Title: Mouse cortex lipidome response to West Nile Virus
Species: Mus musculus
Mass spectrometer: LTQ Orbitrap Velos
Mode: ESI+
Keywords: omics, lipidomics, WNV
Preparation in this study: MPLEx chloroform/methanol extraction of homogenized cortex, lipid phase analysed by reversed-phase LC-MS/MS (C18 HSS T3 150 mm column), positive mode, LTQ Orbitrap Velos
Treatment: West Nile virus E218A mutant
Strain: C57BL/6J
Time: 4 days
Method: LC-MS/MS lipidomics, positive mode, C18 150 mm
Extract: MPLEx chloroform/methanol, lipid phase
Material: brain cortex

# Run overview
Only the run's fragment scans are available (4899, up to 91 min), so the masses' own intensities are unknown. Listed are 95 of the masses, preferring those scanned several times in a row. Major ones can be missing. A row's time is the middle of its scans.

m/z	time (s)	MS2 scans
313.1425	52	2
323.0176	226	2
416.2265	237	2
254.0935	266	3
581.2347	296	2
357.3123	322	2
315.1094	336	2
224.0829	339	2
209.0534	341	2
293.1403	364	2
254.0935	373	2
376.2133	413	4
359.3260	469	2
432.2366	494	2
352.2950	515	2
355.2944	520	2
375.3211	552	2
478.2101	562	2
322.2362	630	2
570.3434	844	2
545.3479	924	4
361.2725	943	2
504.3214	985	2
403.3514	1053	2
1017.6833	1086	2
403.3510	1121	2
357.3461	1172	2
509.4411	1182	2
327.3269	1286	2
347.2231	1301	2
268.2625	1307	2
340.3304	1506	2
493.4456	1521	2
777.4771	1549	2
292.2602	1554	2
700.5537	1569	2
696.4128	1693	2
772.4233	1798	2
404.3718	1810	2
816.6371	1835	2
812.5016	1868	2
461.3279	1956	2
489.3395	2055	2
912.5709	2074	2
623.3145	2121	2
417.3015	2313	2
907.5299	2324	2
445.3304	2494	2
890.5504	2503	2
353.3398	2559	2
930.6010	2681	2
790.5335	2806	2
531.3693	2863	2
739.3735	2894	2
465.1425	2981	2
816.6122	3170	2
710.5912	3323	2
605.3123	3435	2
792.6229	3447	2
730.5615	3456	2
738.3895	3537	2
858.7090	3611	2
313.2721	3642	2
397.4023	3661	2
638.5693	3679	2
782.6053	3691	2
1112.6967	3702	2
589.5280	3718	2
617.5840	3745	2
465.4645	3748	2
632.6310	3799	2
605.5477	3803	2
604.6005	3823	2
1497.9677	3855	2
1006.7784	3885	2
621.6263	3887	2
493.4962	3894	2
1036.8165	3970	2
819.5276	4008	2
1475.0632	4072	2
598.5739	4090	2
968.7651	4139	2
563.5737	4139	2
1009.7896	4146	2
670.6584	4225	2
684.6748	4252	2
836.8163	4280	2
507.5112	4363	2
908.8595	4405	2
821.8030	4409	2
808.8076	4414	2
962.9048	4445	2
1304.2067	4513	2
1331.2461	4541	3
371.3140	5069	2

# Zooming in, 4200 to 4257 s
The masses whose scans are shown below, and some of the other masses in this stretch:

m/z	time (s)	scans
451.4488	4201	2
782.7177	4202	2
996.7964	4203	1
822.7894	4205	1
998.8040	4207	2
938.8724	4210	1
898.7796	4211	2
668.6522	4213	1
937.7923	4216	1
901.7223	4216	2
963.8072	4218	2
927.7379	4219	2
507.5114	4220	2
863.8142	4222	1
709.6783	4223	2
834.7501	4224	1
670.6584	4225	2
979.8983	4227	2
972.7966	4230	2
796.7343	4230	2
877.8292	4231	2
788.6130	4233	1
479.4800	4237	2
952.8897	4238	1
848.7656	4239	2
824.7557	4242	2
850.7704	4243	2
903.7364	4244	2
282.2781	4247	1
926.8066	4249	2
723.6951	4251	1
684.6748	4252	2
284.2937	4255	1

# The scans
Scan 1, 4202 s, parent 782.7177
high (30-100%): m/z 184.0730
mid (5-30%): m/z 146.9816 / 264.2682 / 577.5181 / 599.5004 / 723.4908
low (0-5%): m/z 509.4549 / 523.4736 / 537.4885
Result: TG 45:0, C48H92O6, [M+NH4]+ (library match).
Assigned peaks: m/z 509.4549 C32H61O4+

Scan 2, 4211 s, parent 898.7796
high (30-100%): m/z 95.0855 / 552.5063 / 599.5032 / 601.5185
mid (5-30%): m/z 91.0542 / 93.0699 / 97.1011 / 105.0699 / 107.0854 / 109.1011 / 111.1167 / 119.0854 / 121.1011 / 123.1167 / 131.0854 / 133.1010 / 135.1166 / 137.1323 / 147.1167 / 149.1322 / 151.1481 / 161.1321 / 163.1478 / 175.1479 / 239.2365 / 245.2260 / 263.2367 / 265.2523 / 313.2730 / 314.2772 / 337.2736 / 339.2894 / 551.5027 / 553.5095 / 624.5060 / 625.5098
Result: Level 3: TG 54:5 | C57H100O6 | [M+NH4]+.
Assigned peaks: m/z 601.5185 C39H69O4+; m/z 599.5032 C39H67O4+; m/z 551.5027 C35H67O4+; m/z 339.2894 C21H39O3+; m/z 337.2736 C21H37O3+; m/z 313.2730 C19H37O3+; m/z 265.2523 C18H33O+; m/z 263.2367 C18H31O+; m/z 245.2260 C18H29+; m/z 239.2365 C16H31O+; m/z 175.1479 C13H19+; m/z 163.1478 C12H19+; m/z 161.1321 C12H17+; m/z 151.1481 C11H19+; m/z 149.1322 C11H17+; m/z 147.1167 C11H15+; m/z 137.1323 C10H17+; m/z 135.1166 C10H15+; m/z 133.1010 C10H13+; m/z 131.0854 C10H11+; m/z 123.1167 C9H15+; m/z 121.1011 C9H13+; m/z 119.0854 C9H11+; m/z 111.1167 C8H15+; m/z 109.1011 C8H13+; m/z 107.0854 C8H11+; m/z 105.0699 C8H9+; m/z 97.1011 C7H13+; m/z 95.0855 C7H11+; m/z 93.0699 C7H9+; m/z 91.0542 C7H7+

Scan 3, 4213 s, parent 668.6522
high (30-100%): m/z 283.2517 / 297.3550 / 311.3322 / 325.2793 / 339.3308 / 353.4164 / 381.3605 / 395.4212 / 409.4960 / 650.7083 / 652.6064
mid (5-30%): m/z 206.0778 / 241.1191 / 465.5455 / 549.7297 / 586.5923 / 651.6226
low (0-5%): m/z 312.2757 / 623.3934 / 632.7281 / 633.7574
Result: Tentative composition C42H86NO4+. This scan alone may not settle the call.

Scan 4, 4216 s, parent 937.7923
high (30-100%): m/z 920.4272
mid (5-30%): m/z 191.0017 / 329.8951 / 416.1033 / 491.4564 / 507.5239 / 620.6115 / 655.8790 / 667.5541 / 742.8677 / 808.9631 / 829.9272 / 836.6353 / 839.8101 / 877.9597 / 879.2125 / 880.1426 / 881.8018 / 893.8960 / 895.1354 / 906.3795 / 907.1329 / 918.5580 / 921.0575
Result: Tentative composition C59H105N2O6+. Another ion of the same compound would help confirm this.

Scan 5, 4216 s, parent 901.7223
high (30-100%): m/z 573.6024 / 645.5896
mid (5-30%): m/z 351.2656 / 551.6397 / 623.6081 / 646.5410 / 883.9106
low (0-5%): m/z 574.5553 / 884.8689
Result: Tentative composition C57H98NaO6+. This scan alone may not settle the call.

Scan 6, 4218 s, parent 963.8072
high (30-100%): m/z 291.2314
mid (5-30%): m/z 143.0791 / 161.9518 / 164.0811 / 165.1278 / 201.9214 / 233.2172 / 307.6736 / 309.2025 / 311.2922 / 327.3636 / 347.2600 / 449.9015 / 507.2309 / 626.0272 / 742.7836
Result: Tentative composition C61H107N2O6+. Another ion of the same compound would help confirm this. Estimated probability 0.66.
Assigned peaks: m/z 347.2600 C25H33N+•; m/z 309.2025 C13H29N2O6+; m/z 291.2314 C19H31O2+; m/z 165.1278 C11H17O+

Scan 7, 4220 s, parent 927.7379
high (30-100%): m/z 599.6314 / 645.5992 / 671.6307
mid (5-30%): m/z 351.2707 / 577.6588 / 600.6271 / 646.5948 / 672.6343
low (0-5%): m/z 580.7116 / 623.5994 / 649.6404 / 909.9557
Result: Composition C59H100NaO6+; not identified further. This scan alone may not settle the call.

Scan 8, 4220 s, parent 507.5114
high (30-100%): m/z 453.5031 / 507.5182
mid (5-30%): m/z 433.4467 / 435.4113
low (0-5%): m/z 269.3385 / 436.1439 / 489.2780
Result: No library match. Ranked ion formulas (unconfirmed): C34H67O2+ 0.12.

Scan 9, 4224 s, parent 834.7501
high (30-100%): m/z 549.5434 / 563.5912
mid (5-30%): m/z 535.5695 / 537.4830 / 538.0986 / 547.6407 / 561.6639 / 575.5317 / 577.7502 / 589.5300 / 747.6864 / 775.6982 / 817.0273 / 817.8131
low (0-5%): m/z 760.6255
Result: Tentative composition C52H100NO6+.

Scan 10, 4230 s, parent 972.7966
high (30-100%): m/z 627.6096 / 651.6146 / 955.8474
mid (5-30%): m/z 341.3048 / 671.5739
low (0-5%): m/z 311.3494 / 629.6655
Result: Tentative composition C63H106NO6+. This scan alone may not settle the call.

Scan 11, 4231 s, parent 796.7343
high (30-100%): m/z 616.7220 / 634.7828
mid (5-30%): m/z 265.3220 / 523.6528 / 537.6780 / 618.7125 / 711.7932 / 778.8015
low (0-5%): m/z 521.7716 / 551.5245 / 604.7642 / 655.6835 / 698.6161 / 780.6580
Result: Tentative composition C49H98NO6+.

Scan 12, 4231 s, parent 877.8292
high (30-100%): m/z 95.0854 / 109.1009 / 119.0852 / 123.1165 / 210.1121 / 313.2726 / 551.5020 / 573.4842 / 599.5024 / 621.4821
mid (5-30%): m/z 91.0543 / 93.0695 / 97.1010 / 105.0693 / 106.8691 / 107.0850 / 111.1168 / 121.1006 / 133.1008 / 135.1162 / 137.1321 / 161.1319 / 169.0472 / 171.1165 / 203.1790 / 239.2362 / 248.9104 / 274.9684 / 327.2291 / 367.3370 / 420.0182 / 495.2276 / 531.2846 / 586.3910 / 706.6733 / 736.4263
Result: Tentative composition C55H109N2O5+. Another ion of the same compound would help confirm this. Estimated probability 0.67.
Assigned peaks: m/z 551.5020 C35H67O4+; m/z 313.2726 C19H37O3+; m/z 239.2362 C16H31O+; m/z 210.1121 C11H16NO3+; m/z 203.1790 C15H23+; m/z 171.1165 C13H15+; m/z 161.1319 C12H17+; m/z 137.1321 C10H17+; m/z 135.1162 C10H15+; m/z 133.1008 C10H13+; m/z 123.1165 C9H15+; m/z 121.1006 C9H13+; m/z 119.0852 C9H11+; m/z 111.1168 C8H15+; m/z 109.1009 C8H13+; m/z 107.0850 C8H11+; m/z 105.0693 C8H9+; m/z 97.1010 C7H13+; m/z 95.0854 C7H11+; m/z 93.0695 C7H9+; m/z 91.0543 C7H7+

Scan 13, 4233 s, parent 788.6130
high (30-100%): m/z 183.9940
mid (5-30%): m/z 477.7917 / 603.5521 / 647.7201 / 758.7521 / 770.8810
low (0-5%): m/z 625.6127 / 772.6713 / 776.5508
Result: Likely the lipid PC 36:1 (C44H86NO8P, [M+H]+). Estimated probability 0.74.

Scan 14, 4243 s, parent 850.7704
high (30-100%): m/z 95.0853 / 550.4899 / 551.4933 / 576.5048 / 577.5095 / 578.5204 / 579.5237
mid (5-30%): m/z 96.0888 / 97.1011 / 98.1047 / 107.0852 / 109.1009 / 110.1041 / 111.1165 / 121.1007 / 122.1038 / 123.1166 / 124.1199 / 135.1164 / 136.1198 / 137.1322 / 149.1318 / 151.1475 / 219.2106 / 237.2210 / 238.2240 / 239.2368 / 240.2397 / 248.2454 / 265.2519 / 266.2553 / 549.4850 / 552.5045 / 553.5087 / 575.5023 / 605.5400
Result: Tentative composition C53H102NO6+. The selected precursor is its M+2 isotope peak.

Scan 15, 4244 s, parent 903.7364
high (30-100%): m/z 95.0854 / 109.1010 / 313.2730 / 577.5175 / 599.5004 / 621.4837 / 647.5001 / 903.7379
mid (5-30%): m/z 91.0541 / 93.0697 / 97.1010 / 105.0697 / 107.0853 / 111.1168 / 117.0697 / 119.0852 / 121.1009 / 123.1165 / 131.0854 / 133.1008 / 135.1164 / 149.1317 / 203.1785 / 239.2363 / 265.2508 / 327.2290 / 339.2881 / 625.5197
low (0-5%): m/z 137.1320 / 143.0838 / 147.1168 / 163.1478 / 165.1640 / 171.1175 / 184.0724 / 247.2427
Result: Ion C57H100NaO6+, likely [M+Na]+ of C57H100O6; structure open. Estimated probability 0.93.
Assigned peaks: m/z 903.7379 C57H100NaO6+ precursor; m/z 647.5001 C41H68NaO4+; m/z 625.5197 C41H69O4+; m/z 621.4837 C39H66NaO4+; m/z 339.2881 C21H39O3+; m/z 327.2290 C20H32NaO2+; m/z 313.2730 C19H37O3+; m/z 265.2508 C16H34NaO+; m/z 239.2363 C16H31O+; m/z 203.1785 C15H23+; m/z 165.1640 C12H21+; m/z 163.1478 C12H19+; m/z 149.1317 C11H17+; m/z 147.1168 C11H15+; m/z 137.1320 C10H17+; m/z 135.1164 C10H15+; m/z 133.1008 C10H13+; m/z 131.0854 C10H11+; m/z 123.1165 C9H15+; m/z 121.1009 C9H13+; m/z 119.0852 C9H11+; m/z 117.0697 C9H9+; m/z 111.1168 C8H15+; m/z 109.1010 C8H13+; m/z 107.0853 C8H11+; m/z 105.0697 C8H9+; m/z 97.1010 C7H13+; m/z 95.0854 C7H11+; m/z 93.0697 C7H9+; m/z 91.0541 C7H7+

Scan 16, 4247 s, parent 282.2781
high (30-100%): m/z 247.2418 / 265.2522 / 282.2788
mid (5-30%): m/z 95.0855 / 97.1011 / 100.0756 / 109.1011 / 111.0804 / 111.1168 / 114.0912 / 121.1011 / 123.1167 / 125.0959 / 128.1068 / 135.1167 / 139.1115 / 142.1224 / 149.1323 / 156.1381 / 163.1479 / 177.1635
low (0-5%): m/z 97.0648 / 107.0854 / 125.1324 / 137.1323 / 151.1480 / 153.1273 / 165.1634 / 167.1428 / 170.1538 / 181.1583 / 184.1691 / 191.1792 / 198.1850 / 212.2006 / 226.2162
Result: Tentatively the lipid FA 18:1 amide (C18H35NO, [M+H]+). Estimated probability 0.50.
Assigned peaks: m/z 282.2788 C18H36NO+ precursor; m/z 265.2522 C18H33O+ loss of NH3; m/z 247.2418 C18H31+ loss of H2O + NH3; m/z 226.2162 C14H28NO+ loss of C4H8; m/z 212.2006 C13H26NO+ loss of C5H10; m/z 198.1850 C12H24NO+ loss of C6H12; m/z 184.1691 C11H22NO+ loss of C7H14; m/z 181.1583 C12H21O+; m/z 170.1538 C10H20NO+; m/z 167.1428 C11H19O+; m/z 165.1634 C12H21+; m/z 156.1381 C9H18NO+; m/z 153.1273 C10H17O+; m/z 151.1480 C11H19+; m/z 149.1323 C11H17+; m/z 142.1224 C8H16NO+; m/z 139.1115 C9H15O+; m/z 137.1323 C10H17+; m/z 135.1167 C10H15+; m/z 128.1068 C7H14NO+; m/z 125.1324 C9H17+; m/z 125.0959 C8H13O+; m/z 123.1167 C9H15+; m/z 121.1011 C9H13+; m/z 114.0912 C6H12NO+; m/z 111.1168 C8H15+; m/z 111.0804 C7H11O+; m/z 109.1011 C8H13+; m/z 107.0854 C8H11+; m/z 100.0756 C5H10NO+; m/z 97.1011 C7H13+; m/z 97.0648 C6H9O+; m/z 95.0855 C7H11+

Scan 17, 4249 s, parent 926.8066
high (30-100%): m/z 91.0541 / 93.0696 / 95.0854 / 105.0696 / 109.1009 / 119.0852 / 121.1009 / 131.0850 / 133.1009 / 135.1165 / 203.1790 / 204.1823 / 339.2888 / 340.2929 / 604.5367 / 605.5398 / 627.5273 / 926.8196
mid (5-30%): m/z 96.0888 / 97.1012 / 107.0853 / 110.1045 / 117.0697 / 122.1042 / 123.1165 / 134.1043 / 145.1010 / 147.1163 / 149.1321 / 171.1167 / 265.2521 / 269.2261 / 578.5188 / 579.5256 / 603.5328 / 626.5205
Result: Tentative composition C59H106NO6+. Estimated probability 0.84. Class: Glycerolipids. The selected precursor is its M+2 isotope peak.

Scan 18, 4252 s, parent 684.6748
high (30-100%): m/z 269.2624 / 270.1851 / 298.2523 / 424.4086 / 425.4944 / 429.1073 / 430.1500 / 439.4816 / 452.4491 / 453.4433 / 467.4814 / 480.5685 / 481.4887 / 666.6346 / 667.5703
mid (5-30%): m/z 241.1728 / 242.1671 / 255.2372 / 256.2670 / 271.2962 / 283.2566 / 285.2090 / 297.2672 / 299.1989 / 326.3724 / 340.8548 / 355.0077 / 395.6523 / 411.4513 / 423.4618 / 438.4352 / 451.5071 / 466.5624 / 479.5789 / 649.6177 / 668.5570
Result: Reads as siloxane background ion. This scan alone may not settle the call. Estimated probability 0.93.

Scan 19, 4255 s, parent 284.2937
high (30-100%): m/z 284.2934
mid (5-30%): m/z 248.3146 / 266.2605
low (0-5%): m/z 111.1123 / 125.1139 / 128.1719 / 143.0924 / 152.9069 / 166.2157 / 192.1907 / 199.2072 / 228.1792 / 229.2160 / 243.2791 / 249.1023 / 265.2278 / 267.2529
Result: Composition C18H38NO+; not identified further.

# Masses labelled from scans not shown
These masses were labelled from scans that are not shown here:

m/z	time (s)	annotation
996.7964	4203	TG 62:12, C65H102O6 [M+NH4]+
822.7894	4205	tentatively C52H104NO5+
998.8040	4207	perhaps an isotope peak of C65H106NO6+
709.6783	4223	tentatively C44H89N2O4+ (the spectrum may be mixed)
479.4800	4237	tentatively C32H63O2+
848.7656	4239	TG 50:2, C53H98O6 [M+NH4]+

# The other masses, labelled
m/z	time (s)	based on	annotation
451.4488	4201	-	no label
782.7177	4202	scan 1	putatively TG 45:0, C48H92O6 [M+NH4]+
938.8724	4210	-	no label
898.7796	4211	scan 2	TG 54:5, C57H100O6 [M+NH4]+
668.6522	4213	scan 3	tentatively C42H86NO4+
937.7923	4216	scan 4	tentatively C59H105N2O6+
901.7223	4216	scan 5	tentatively C57H98NaO6+
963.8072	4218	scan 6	tentatively C61H107N2O6+
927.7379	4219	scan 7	probably C59H100NaO6+
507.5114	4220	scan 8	no label
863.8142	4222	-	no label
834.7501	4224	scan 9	tentatively C52H100NO6+
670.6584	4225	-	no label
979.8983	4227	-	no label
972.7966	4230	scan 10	tentatively C63H106NO6+
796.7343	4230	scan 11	tentatively C49H98NO6+
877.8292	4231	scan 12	tentatively C55H109N2O5+
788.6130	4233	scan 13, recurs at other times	likely PC 36:1, C44H86NO8P [M+H]+ (perhaps background, or a peak's tail)
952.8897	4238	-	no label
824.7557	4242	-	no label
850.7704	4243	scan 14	perhaps an isotope peak of C53H102NO6+
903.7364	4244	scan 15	probably C57H100O6 [M+Na]+
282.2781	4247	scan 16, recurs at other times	tentatively FA 18:1 amide, C18H35NO [M+H]+, usually a lab contaminant (perhaps background, or a peak's tail)
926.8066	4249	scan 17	perhaps an isotope peak of C59H106NO6+
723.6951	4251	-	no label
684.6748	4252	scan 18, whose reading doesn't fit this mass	no label
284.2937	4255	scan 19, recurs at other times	probably C18H38NO+ (perhaps background, or a peak's tail)